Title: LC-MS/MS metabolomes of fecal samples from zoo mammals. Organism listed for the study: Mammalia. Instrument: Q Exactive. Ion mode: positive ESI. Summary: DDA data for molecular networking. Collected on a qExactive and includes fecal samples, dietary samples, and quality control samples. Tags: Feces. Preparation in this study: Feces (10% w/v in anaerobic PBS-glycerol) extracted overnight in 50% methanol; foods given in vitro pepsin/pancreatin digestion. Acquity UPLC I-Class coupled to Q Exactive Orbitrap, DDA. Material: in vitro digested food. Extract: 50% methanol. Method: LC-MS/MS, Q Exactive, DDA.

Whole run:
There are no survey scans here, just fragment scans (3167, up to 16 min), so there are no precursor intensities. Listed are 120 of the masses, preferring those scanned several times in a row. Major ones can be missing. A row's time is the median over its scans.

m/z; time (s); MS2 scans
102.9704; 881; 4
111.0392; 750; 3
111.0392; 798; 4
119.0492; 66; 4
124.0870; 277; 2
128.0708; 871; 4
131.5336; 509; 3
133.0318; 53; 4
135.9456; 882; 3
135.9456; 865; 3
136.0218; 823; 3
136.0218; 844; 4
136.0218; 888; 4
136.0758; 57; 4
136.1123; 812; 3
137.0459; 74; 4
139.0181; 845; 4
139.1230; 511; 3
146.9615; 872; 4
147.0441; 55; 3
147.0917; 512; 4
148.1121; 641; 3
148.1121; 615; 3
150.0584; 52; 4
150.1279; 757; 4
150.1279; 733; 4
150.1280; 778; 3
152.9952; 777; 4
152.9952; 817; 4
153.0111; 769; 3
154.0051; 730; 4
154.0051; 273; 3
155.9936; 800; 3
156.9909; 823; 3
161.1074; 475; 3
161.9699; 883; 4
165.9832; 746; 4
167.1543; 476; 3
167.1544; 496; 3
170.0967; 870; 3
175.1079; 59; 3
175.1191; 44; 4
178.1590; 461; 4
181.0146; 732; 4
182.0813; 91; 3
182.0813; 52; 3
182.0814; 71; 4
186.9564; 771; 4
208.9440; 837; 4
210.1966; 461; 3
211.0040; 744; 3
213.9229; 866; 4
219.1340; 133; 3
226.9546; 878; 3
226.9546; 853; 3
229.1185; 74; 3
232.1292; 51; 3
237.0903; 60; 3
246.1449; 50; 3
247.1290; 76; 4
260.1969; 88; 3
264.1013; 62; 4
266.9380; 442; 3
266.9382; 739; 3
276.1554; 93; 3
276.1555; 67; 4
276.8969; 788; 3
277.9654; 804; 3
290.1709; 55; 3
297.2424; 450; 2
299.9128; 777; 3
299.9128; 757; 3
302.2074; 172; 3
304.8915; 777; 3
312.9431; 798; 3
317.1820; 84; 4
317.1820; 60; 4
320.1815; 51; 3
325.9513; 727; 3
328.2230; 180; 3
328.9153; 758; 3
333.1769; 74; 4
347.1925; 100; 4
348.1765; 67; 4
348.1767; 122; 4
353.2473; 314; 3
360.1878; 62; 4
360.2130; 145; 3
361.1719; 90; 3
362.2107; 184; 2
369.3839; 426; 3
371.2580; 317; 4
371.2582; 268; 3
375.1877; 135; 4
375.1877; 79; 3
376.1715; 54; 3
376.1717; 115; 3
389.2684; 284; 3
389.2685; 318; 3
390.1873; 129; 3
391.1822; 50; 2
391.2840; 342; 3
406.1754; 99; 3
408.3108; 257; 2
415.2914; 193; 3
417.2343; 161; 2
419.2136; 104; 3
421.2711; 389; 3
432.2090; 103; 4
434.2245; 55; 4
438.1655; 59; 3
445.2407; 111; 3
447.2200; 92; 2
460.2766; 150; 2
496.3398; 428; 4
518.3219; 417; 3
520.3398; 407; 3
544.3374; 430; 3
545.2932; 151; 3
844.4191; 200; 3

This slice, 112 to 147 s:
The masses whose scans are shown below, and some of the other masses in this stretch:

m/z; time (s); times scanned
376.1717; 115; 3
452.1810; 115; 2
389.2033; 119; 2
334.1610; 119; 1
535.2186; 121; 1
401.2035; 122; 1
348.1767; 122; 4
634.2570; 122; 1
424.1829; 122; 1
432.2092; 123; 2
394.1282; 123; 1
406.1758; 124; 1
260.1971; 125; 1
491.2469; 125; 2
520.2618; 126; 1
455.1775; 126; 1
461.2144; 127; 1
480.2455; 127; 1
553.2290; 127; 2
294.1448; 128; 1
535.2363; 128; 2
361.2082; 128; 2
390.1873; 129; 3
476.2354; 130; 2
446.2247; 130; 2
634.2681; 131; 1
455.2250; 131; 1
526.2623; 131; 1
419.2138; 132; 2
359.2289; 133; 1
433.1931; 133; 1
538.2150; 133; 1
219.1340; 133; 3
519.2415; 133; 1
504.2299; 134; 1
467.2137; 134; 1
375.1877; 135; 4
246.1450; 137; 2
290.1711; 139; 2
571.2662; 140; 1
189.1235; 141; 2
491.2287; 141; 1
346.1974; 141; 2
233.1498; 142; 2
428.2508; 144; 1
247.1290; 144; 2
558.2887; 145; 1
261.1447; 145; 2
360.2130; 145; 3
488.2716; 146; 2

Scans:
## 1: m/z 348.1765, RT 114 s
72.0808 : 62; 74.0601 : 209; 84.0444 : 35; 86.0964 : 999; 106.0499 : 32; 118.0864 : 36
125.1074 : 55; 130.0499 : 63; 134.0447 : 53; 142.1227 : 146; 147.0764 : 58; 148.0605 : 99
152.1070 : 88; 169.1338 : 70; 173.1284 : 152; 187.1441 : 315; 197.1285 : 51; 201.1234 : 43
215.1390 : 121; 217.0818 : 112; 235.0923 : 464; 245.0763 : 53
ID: C14H26N3O7+; most likely C14H25N3O7 as [M+H]+. No structure assigned. Class: Polypeptides.
Annotated peaks: 72.0808 = C4H10N+; 74.0601 = C3H8NO+; 86.0964 = C5H12N+; 125.1074 = C7H13N2+; 130.0499 = C5H8NO3+; 134.0447 = C4H8NO4+; 142.1227 = C8H16NO+; 147.0764 = C5H11N2O3+; 148.0605 = C5H10NO4+; 152.1070 = C9H14NO+; 169.1338 = C9H17N2O+; 173.1284 = C8H17N2O2+; 187.1441 = C9H19N2O2+; 197.1285 = C10H17N2O2+; 201.1234 = C9H17N2O3+; 215.1390 = C10H19N2O3+; 217.0818 = C8H13N2O5+; 235.0923 = C8H15N2O6+; 245.0763 = C9H13N2O6+
Candidates for C14H25N3O7 [M+H]+, with the chance of each: Ile-Thr-Asp, CCC(C)C(N)C(=O)NC(C(=O)NC(CC(=O)O)C(=O)O)C(C)O (0.10); Leu-Thr-Asp, CC(C)CC(N)C(=O)NC(C(=O)NC(CC(=O)O)C(=O)O)C(C)O (0.07); other (0.83)

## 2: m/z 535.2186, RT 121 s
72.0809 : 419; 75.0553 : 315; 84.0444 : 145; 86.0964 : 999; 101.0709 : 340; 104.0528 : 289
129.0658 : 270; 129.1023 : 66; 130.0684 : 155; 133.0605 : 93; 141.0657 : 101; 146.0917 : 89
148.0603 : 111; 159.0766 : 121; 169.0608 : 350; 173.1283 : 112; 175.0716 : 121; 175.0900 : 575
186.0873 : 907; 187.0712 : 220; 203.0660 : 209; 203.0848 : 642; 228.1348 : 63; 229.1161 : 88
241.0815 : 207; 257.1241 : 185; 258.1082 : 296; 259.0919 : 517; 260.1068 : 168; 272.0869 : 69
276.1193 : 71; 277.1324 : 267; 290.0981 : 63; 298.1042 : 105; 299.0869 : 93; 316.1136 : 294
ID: Best ion formula, uncertain: C20H35N6O9S+. Another ion of the same compound would help confirm this.
Annotated peaks: 72.0809 = C4H10N+; 75.0553 = C2H7N2O+; 84.0444 = C4H6NO+; 86.0964 = C5H12N+; 101.0709 = C4H9N2O+; 104.0528 = C4H10NS+; 129.0658 = C5H9N2O2+; 129.1023 = C6H13N2O+; 130.0684 = C6H12NS+; 133.0605 = C4H9N2O3+; 141.0657 = C6H9N2O2+; 146.0917 = C5H12N3O2+; 148.0603 = C5H10NO4+; 159.0766 = C6H11N2O3+; 169.0608 = C7H9N2O3+; 173.1283 = C8H17N2O2+; 175.0716 = C6H11N2O4+; 175.0900 = C7H15N2OS+; 186.0873 = C7H12N3O3+; 187.0712 = C7H11N2O4+; 203.0660 = C7H11N2O5+; 228.1348 = C10H18N3O3+; 241.0815 = C10H13N2O5+; 257.1241 = C10H17N4O4+; 258.1082 = C10H16N3O5+; 259.0919 = C10H15N2O6+; 272.0869 = C10H14N3O6+; 276.1193 = C10H18N3O6+; 277.1324 = C10H21N4O3S+; 290.0981 = C10H16N3O7+; 298.1042 = C12H16N3O6+; 299.0869 = C12H15N2O7+; 316.1136 = C12H18N3O7+

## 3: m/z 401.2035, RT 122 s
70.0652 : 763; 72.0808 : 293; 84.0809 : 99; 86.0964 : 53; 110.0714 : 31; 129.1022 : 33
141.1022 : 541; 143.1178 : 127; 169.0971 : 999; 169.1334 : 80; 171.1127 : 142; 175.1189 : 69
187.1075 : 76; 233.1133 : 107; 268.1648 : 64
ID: C17H29N4O7+; most likely C17H28N4O7 as [M+H]+. No structure assigned.
Annotated peaks: 70.0652 = C4H8N+; 72.0808 = C4H10N+; 84.0809 = C5H10N+; 86.0964 = C5H12N+; 141.1022 = C7H13N2O+; 143.1178 = C7H15N2O+; 169.0971 = C8H13N2O2+; 169.1334 = C9H17N2O+; 171.1127 = C8H15N2O2+; 175.1189 = C6H15N4O2+; 187.1075 = C8H15N2O3+; 233.1133 = C9H17N2O5+; 268.1648 = C13H22N3O3+
Candidates for C17H28N4O7 [M+H]+, with the chance of each: CC(NC(=O)C1CCCN1)C(=O)NC(C(=O)NC(CC(=O)O)C(=O)O)C(C)C (in silico) (0.22); other (0.78)

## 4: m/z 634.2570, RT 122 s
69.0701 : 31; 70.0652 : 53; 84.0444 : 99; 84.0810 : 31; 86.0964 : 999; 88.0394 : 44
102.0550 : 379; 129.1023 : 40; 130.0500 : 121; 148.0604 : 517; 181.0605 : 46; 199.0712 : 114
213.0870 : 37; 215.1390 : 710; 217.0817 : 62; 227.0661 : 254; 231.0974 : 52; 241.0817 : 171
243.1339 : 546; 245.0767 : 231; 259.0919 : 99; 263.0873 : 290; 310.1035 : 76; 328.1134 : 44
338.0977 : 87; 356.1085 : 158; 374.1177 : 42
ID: C25H40N5O14+; most likely C25H39N5O14 as [M+H]+. No structure assigned.
Annotated peaks: 70.0652 = C4H8N+; 84.0444 = C4H6NO+; 86.0964 = C5H12N+; 88.0394 = C3H6NO2+; 102.0550 = C4H8NO2+; 129.1023 = C6H13N2O+; 130.0500 = C5H8NO3+; 148.0604 = C5H10NO4+; 181.0605 = C8H9N2O3+; 199.0712 = C8H11N2O4+; 215.1390 = C10H19N2O3+; 217.0817 = C8H13N2O5+; 227.0661 = C9H11N2O5+; 231.0974 = C9H15N2O5+; 241.0817 = C10H13N2O5+; 243.1339 = C11H19N2O4+; 245.0767 = C9H13N2O6+; 259.0919 = C10H15N2O6+; 263.0873 = C9H15N2O7+; 310.1035 = C13H16N3O6+; 328.1134 = C13H18N3O7+; 338.0977 = C14H16N3O7+; 356.1085 = C14H18N3O8+
Candidates for C25H39N5O14 [M+H]+, with the chance of each: CC(C)CC(NC(=O)C(CCC(=O)O)NC(=O)C(CC(=O)O)NC(=O)C(N)CCC(=O)O)C(=O)NC(CCC(=O)O)C(=O)O (in silico) (0.12); CC(C)CC(NC(=O)C(CCC(=O)O)NC(=O)C(CCC(=O)O)NC(=O)C(CCC(=O)O)NC(=O)C(N)CC(=O)O)C(=O)O (0.04); other (0.84)

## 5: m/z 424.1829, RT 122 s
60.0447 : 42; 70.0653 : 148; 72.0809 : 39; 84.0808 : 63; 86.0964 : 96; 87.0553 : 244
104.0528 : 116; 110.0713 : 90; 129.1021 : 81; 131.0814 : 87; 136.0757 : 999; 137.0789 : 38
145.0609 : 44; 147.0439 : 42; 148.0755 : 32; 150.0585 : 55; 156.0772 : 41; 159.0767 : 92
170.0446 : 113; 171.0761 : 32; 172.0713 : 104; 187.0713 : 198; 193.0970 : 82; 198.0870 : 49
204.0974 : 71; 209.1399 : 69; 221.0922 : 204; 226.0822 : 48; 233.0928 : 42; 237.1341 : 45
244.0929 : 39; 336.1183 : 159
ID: C18H26N5O7+; most likely C18H25N5O7 as [M+H]+. No structure assigned.
Annotated peaks: 60.0447 = C2H6NO+; 70.0653 = C4H8N+; 84.0808 = C5H10N+; 86.0964 = C5H12N+; 87.0553 = C3H7N2O+; 110.0713 = C5H8N3+; 129.1021 = C6H13N2O+; 131.0814 = C5H11N2O2+; 136.0757 = C8H10NO+; 145.0609 = C5H9N2O3+; 147.0439 = C9H7O2+; 156.0772 = C6H10N3O2+; 159.0767 = C6H11N2O3+; 170.0446 = C7H8NO4+; 172.0713 = C6H10N3O3+; 187.0713 = C7H11N2O4+; 193.0970 = C10H13N2O2+; 198.0870 = C8H12N3O3+; 204.0974 = C7H14N3O4+; 209.1399 = C10H17N4O+; 221.0922 = C11H13N2O3+; 226.0822 = C9H12N3O4+; 233.0928 = C12H13N2O3+; 336.1183 = C15H18N3O6+

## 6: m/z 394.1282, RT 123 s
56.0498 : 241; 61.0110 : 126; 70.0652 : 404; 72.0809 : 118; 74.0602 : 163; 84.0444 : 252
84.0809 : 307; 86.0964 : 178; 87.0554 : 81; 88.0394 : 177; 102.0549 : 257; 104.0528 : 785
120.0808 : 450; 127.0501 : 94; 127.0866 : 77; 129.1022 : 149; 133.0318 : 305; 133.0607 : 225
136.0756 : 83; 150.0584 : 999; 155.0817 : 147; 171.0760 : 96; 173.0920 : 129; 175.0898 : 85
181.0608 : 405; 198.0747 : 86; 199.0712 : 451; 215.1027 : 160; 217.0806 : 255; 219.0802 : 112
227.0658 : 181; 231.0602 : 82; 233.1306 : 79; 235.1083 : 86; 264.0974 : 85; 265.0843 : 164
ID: Best ion formula, uncertain: C14H24N3O8S+.
Annotated peaks: 56.0498 = C3H6N+; 61.0110 = C2H5S+; 70.0652 = C4H8N+; 72.0809 = C4H10N+; 74.0602 = C3H8NO+; 84.0444 = C4H6NO+; 84.0809 = C5H10N+; 86.0964 = C5H12N+; 87.0554 = C3H7N2O+; 88.0394 = C3H6NO2+; 102.0549 = C4H8NO2+; 104.0528 = C4H10NS+; 120.0808 = C8H10N+; 127.0501 = C5H7N2O2+; 127.0866 = C6H11N2O+; 129.1022 = C6H13N2O+; 133.0318 = C5H9O2S+; 133.0607 = C4H9N2O3+; 136.0756 = C8H10NO+; 150.0584 = C5H12NO2S+; 155.0817 = C7H11N2O2+; 171.0760 = C7H11N2O3+; 173.0920 = C7H13N2O3+; 175.0898 = C7H15N2OS+; 181.0608 = C8H9N2O3+; 199.0712 = C8H11N2O4+; 215.1027 = C9H15N2O4+; 219.0802 = C8H15N2O3S+; 227.0658 = C9H11N2O5+; 231.0602 = C8H11N2O6+; 235.1083 = C12H15N2O3+; 264.0974 = C12H14N3O4+; 265.0843 = C9H17N2O5S+

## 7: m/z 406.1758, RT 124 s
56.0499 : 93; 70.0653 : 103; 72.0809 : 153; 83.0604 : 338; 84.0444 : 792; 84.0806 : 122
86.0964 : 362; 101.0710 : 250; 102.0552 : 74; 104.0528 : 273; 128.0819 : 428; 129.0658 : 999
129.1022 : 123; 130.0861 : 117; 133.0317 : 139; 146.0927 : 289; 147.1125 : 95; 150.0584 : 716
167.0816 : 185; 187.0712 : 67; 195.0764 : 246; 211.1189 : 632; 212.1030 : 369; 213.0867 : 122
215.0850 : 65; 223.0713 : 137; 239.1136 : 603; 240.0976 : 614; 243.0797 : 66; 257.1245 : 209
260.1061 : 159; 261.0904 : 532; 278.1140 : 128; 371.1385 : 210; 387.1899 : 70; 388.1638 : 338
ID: C15H28N5O6S+; most likely C15H27N5O6S as [M+H]+. No structure assigned.
Annotated peaks: 56.0499 = C3H6N+; 70.0653 = C4H8N+; 72.0809 = C4H10N+; 83.0604 = C4H7N2+; 84.0444 = C4H6NO+; 84.0806 = C5H10N+; 86.0964 = C5H12N+; 101.0710 = C4H9N2O+; 102.0552 = C4H8NO2+; 104.0528 = C4H10NS+; 128.0819 = C5H10N3O+; 129.0658 = C5H9N2O2+; 129.1022 = C6H13N2O+; 130.0861 = C6H12NO2+; 133.0317 = C5H9O2S+; 146.0927 = C5H12N3O2+; 147.1125 = C6H15N2O2+; 150.0584 = C5H12NO2S+; 167.0816 = C8H11N2O2+; 187.0712 = C7H11N2O4+; 195.0764 = C9H11N2O3+; 211.1189 = C9H15N4O2+; 212.1030 = C9H14N3O3+; 213.0867 = C9H13N2O4+; 215.0850 = C9H15N2O2S+; 223.0713 = C10H11N2O4+; 239.1136 = C10H15N4O3+; 240.0976 = C10H14N3O4+; 243.0797 = C10H15N2O3S+; 257.1245 = C10H17N4O4+; 260.1061 = C10H18N3O3S+; 261.0904 = C10H17N2O4S+; 278.1140 = C13H16N3O4+; 371.1385 = C15H23N4O5S+; 388.1638 = C15H26N5O5S+
Candidates for C15H27N5O6S [M+H]+, with the chance of each: Gln-Gln-Met, CSCCC(NC(=O)C(CCC(N)=O)NC(=O)C(N)CCC(N)=O)C(=O)O (0.48); other (0.52)

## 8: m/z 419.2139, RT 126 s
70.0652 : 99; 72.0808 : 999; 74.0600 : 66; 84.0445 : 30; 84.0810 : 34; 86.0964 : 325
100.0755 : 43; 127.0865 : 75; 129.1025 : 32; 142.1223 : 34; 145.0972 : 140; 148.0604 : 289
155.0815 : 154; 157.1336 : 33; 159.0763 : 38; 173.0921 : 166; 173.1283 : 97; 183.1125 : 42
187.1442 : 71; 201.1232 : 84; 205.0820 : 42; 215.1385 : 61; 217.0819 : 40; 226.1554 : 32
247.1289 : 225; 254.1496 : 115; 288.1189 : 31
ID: C17H31N4O8+; most likely C17H30N4O8 as [M+H]+. No structure assigned.
Annotated peaks: 70.0652 = C4H8N+; 72.0808 = C4H10N+; 74.0600 = C3H8NO+; 86.0964 = C5H12N+; 100.0755 = C5H10NO+; 127.0865 = C6H11N2O+; 145.0972 = C6H13N2O2+; 148.0604 = C5H10NO4+; 155.0815 = C7H11N2O2+; 173.0921 = C7H13N2O3+; 173.1283 = C8H17N2O2+; 183.1125 = C9H15N2O2+; 187.1442 = C9H19N2O2+; 201.1232 = C9H17N2O3+; 205.0820 = C7H13N2O5+; 215.1385 = C10H19N2O3+; 247.1289 = C10H19N2O5+; 254.1496 = C12H20N3O3+

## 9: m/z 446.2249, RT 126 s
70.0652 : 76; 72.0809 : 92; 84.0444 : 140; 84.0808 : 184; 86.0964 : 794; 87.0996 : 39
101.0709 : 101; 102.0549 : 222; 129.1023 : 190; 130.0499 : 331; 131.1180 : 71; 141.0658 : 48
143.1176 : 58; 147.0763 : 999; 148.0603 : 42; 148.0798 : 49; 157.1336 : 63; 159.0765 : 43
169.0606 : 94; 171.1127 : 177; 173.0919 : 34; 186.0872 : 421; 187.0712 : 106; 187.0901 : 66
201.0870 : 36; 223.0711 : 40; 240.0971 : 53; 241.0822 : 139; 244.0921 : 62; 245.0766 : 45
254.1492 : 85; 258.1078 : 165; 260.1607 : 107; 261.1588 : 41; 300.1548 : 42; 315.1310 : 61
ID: C18H32N5O8+; most likely C18H31N5O8 as [M+H]+. No structure assigned.
Annotated peaks: 70.0652 = C4H8N+; 72.0809 = C4H10N+; 84.0444 = C4H6NO+; 84.0808 = C5H10N+; 86.0964 = C5H12N+; 101.0709 = C4H9N2O+; 102.0549 = C4H8NO2+; 129.1023 = C6H13N2O+; 130.0499 = C5H8NO3+; 131.1180 = C6H15N2O+; 141.0658 = C6H9N2O2+; 143.1176 = C7H15N2O+; 147.0763 = C5H11N2O3+; 148.0603 = C5H10NO4+; 157.1336 = C8H17N2O+; 159.0765 = C6H11N2O3+; 169.0606 = C7H9N2O3+; 171.1127 = C8H15N2O2+; 186.0872 = C7H12N3O3+; 187.0712 = C7H11N2O4+; 240.0971 = C10H14N3O4+; 241.0822 = C10H13N2O5+; 244.0921 = C9H14N3O5+; 245.0766 = C9H13N2O6+; 254.1492 = C12H20N3O3+; 258.1078 = C10H16N3O5+; 260.1607 = C11H22N3O4+; 261.1588 = C15H21N2O2+; 300.1548 = C13H22N3O5+

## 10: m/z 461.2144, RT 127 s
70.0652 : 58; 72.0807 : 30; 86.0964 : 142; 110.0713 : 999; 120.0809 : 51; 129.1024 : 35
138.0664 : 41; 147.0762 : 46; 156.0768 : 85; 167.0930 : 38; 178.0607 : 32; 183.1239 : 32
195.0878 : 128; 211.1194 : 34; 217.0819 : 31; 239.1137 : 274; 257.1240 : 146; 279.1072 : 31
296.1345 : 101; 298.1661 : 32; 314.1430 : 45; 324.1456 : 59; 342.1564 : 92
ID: C21H29N6O6+; most likely C21H28N6O6 as [M+H]+. No structure assigned. Class: Polypeptides.
Annotated peaks: 70.0652 = C4H8N+; 86.0964 = C5H12N+; 110.0713 = C5H8N3+; 120.0809 = C8H10N+; 138.0664 = C6H8N3O+; 147.0762 = C5H11N2O3+; 156.0768 = C6H10N3O2+; 195.0878 = C8H11N4O2+; 239.1137 = C10H15N4O3+; 257.1240 = C10H17N4O4+; 296.1345 = C12H18N5O4+; 324.1456 = C17H18N5O2+; 342.1564 = C17H20N5O3+
Candidates for C21H28N6O6 [M+H]+, with the chance of each: CC(O)C(NC(=O)C(Cc1cnc[nH]1)NC(=O)CNC(=O)C(N)Cc1ccccc1)C(=O)O (in silico) (0.20); CC(O)C(NC(=O)C(Cc1cnc[nH]1)NC(=O)C(Cc1ccccc1)NC(=O)CN)C(=O)O (in silico) (0.04); other (0.76)

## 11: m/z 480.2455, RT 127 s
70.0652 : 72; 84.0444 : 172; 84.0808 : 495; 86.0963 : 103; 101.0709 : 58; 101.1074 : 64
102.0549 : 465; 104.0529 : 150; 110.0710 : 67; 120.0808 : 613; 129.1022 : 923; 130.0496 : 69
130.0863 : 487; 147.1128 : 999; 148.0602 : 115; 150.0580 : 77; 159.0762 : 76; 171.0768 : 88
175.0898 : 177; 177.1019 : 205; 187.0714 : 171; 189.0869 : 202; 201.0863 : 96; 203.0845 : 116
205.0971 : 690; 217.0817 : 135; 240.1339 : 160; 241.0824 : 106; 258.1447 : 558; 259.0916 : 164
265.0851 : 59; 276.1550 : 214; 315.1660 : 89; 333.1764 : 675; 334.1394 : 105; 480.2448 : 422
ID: C22H34N5O7+; most likely C22H33N5O7 as [M+H]+. No structure assigned.
Annotated peaks: 70.0652 = C4H8N+; 84.0444 = C4H6NO+; 84.0808 = C5H10N+; 86.0963 = C5H12N+; 101.0709 = C4H9N2O+; 101.1074 = C5H13N2+; 102.0549 = C4H8NO2+; 110.0710 = C5H8N3+; 120.0808 = C8H10N+; 129.1022 = C6H13N2O+; 130.0496 = C5H8NO3+; 130.0863 = C6H12NO2+; 147.1128 = C6H15N2O2+; 148.0602 = C5H10NO4+; 159.0762 = C6H11N2O3+; 171.0768 = C7H11N2O3+; 177.1019 = C10H13N2O+; 187.0714 = C7H11N2O4+; 189.0869 = C7H13N2O4+; 201.0863 = C8H13N2O4+; 205.0971 = C11H13N2O2+; 217.0817 = C8H13N2O5+; 240.1339 = C11H18N3O3+; 241.0824 = C10H13N2O5+; 258.1447 = C11H20N3O4+; 259.0916 = C10H15N2O6+; 276.1550 = C11H22N3O5+; 315.1660 = C13H23N4O5+; 333.1764 = C13H25N4O6+; 334.1394 = C16H20N3O5+; 480.2448 = C22H34N5O7+ precursor

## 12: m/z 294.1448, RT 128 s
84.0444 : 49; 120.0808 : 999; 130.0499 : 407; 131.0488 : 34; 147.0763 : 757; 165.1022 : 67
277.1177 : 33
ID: C14H19N3O4, [M+H]+: Phe-Gln or an isomer (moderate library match). NC(=O)CCC(NC(=O)C(N)Cc1ccccc1)C(=O)O.
Annotated peaks: 84.0444 = C4H6NO+; 120.0808 = C8H10N+; 130.0499 = C5H8NO3+; 131.0488 = C9H7O+; 147.0763 = C5H11N2O3+; 165.1022 = C9H13N2O+; 277.1177 = C14H17N2O4+

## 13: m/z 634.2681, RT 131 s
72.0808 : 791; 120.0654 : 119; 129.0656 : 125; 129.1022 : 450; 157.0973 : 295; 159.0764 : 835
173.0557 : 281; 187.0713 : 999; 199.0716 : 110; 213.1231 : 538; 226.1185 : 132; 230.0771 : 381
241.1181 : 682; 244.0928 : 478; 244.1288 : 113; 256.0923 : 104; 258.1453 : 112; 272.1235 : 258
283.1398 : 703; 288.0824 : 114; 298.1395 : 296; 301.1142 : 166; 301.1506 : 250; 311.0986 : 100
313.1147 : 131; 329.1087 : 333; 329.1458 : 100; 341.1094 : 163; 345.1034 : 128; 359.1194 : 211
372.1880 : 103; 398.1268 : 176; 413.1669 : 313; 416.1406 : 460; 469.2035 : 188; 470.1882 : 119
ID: Low-mass fragments fit 173.0557 C6H9N2O4+, 159.0764 C6H11N2O3+, 157.0973 C7H13N2O2+, 129.1022 C6H13N2O+, 129.0656 C5H9N2O2+, 120.0654 C4H10NO3+, 72.0808 C4H10N+. Ranked ion formulas (unconfirmed): C24H40N7O13+, score 0.25. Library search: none.

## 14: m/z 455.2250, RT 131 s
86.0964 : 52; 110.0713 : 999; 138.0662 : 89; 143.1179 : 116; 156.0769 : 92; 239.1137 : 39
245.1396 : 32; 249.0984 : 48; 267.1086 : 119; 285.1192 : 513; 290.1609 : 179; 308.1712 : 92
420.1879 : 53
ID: C19H31N6O7+; most likely C19H30N6O7 as [M+H]+. No structure assigned. Class: Polypeptides.
Annotated peaks: 86.0964 = C5H12N+; 110.0713 = C5H8N3+; 138.0662 = C6H8N3O+; 143.1179 = C7H15N2O+; 156.0769 = C6H10N3O2+; 249.0984 = C11H13N4O3+; 267.1086 = C11H15N4O4+; 285.1192 = C11H17N4O5+; 290.1609 = C14H20N5O2+; 420.1879 = C19H26N5O6+

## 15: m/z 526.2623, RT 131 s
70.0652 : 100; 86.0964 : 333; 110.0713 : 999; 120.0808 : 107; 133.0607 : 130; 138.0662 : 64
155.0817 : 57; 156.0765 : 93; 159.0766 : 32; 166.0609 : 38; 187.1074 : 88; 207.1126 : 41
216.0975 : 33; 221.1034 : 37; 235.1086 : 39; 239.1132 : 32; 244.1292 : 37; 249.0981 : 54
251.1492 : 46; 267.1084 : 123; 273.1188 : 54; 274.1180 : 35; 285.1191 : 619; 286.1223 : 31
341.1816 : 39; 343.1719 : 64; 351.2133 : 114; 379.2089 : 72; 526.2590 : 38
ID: C22H36N7O8+; most likely C22H35N7O8 as [M+H]+. No structure assigned. Class: Polypeptides.
Annotated peaks: 70.0652 = C4H8N+; 86.0964 = C5H12N+; 110.0713 = C5H8N3+; 120.0808 = C8H10N+; 133.0607 = C4H9N2O3+; 138.0662 = C6H8N3O+; 155.0817 = C7H11N2O2+; 156.0765 = C6H10N3O2+; 187.1074 = C8H15N2O3+; 207.1126 = C11H15N2O2+; 249.0981 = C11H13N4O3+; 251.1492 = C11H23O6+; 267.1084 = C11H15N4O4+; 273.1188 = C10H17N4O5+; 285.1191 = C11H17N4O5+; 343.1719 = C13H23N6O5+; 379.2089 = C17H27N6O4+; 526.2590 = C22H36N7O8+ precursor

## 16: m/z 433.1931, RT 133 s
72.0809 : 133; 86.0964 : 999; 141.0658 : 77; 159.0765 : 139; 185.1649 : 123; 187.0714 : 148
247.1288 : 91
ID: Best ion formula, uncertain: C17H29N4O9+.
Annotated peaks: 72.0809 = C4H10N+; 86.0964 = C5H12N+; 141.0658 = C6H9N2O2+; 159.0765 = C6H11N2O3+; 185.1649 = C10H21N2O+; 187.0714 = C7H11N2O4+; 247.1288 = C10H19N2O5+

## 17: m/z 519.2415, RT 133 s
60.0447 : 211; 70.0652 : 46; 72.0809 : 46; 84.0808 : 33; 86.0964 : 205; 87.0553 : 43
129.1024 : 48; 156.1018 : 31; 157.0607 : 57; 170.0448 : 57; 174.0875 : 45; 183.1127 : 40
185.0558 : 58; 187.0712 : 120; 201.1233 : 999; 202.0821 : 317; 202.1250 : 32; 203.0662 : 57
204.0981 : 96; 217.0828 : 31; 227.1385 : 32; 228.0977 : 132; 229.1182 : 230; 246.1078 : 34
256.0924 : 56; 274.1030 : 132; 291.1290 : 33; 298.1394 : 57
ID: C20H35N6O10+; most likely C20H34N6O10 as [M+H]+. No structure assigned.
Annotated peaks: 60.0447 = C2H6NO+; 70.0652 = C4H8N+; 72.0809 = C4H10N+; 86.0964 = C5H12N+; 87.0553 = C3H7N2O+; 129.1024 = C6H13N2O+; 157.0607 = C6H9N2O3+; 170.0448 = C7H8NO4+; 174.0875 = C6H12N3O3+; 185.0558 = C7H9N2O4+; 187.0712 = C7H11N2O4+; 201.1233 = C9H17N2O3+; 202.0821 = C7H12N3O4+; 203.0662 = C7H11N2O5+; 204.0981 = C7H14N3O4+; 228.0977 = C9H14N3O4+; 229.1182 = C10H17N2O4+; 256.0924 = C10H14N3O5+; 274.1030 = C10H16N3O6+; 298.1394 = C13H20N3O5+

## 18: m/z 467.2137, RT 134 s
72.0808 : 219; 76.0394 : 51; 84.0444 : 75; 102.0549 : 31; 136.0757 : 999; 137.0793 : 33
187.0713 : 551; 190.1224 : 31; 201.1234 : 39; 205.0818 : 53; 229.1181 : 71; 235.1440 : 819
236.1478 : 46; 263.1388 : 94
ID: C21H31N4O8+; most likely C21H30N4O8 as [M+H]+. No structure assigned.
Annotated peaks: 72.0808 = C4H10N+; 76.0394 = C2H6NO2+; 84.0444 = C4H6NO+; 136.0757 = C8H10NO+; 187.0713 = C7H11N2O4+; 205.0818 = C7H13N2O5+; 229.1181 = C10H17N2O4+; 235.1440 = C13H19N2O2+; 263.1388 = C14H19N2O3+

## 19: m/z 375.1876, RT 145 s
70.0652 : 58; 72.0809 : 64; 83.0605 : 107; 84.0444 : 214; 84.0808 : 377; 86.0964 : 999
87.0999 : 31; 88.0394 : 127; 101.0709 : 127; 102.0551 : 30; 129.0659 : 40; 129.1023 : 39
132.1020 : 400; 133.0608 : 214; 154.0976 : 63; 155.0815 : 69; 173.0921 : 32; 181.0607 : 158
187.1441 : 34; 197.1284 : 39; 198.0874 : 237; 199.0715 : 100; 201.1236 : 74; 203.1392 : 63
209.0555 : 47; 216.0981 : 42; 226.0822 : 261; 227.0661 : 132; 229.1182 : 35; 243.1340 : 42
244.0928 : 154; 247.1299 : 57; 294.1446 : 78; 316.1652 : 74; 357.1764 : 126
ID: Tentatively Gln-Asp-Ile, CCC(C)C(NC(=O)C(CC(=O)O)NC(=O)C(N)CCC(N)=O)C(=O)O or a related isomer (C15H26N4O7, [M+H]+). Class: Carboxylic acids and derivatives.
Annotated peaks: 70.0652 = C4H8N+; 72.0809 = C4H10N+; 83.0605 = C4H7N2+; 84.0444 = C4H6NO+; 84.0808 = C5H10N+; 86.0964 = C5H12N+; 88.0394 = C3H6NO2+; 101.0709 = C4H9N2O+; 129.0659 = C5H9N2O2+; 132.1020 = C6H14NO2+; 133.0608 = C4H9N2O3+; 154.0976 = C7H12N3O+; 155.0815 = C7H11N2O2+; 181.0607 = C8H9N2O3+; 198.0874 = C8H12N3O3+; 199.0715 = C8H11N2O4+; 201.1236 = C9H17N2O3+; 203.1392 = C9H19N2O3+; 216.0981 = C8H14N3O4+; 226.0822 = C9H12N3O4+; 227.0661 = C9H11N2O5+; 243.1340 = C11H19N2O4+; 244.0928 = C9H14N3O5+; 294.1446 = C14H20N3O4+; 357.1764 = C15H25N4O6+

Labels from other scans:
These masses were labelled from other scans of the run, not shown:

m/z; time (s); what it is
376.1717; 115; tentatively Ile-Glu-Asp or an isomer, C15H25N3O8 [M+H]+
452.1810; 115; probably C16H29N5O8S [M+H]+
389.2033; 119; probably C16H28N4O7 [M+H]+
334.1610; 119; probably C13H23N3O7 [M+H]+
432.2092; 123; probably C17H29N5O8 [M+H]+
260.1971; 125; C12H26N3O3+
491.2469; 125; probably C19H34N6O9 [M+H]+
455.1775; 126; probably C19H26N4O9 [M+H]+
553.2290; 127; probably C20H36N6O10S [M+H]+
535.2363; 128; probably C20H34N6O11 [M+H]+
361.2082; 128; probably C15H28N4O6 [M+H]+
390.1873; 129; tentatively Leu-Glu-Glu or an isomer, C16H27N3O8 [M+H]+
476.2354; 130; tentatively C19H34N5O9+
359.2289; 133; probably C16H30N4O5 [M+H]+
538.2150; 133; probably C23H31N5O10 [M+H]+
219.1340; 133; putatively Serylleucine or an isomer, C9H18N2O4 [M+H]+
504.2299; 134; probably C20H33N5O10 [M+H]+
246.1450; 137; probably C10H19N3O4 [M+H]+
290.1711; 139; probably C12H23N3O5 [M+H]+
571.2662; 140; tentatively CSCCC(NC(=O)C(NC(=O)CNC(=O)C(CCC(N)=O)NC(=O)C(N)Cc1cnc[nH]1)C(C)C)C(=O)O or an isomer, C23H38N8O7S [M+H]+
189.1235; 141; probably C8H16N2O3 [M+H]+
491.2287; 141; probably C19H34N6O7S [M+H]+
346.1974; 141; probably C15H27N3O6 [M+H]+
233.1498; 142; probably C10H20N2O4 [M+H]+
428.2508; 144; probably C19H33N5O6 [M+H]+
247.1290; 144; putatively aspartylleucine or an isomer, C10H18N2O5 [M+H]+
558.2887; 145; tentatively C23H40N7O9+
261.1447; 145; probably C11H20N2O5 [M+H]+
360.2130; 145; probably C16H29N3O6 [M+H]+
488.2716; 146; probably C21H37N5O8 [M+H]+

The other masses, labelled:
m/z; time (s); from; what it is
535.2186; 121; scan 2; tentatively C20H35N6O9S+
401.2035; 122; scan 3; probably C17H28N4O7 [M+H]+
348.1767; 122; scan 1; probably C14H25N3O7 [M+H]+
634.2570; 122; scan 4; probably C25H39N5O14 [M+H]+
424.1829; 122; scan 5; probably C18H25N5O7 [M+H]+
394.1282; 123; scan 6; tentatively C14H24N3O8S+
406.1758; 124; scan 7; probably C15H27N5O6S [M+H]+
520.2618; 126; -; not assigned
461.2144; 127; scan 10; probably C21H28N6O6 [M+H]+
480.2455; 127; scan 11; probably C22H33N5O7 [M+H]+
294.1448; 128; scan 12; tentatively Phe-Gln or an isomer, C14H19N3O4 [M+H]+
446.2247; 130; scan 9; probably C18H31N5O8 [M+H]+
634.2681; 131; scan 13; not assigned
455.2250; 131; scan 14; probably C19H30N6O7 [M+H]+
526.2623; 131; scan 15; probably C22H35N7O8 [M+H]+
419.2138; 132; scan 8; probably C17H30N4O8 [M+H]+
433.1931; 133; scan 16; tentatively C17H29N4O9+
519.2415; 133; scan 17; probably C20H34N6O10 [M+H]+
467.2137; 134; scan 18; probably C21H30N4O8 [M+H]+
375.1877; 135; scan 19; tentatively Gln-Asp-Ile or an isomer, C15H26N4O7 [M+H]+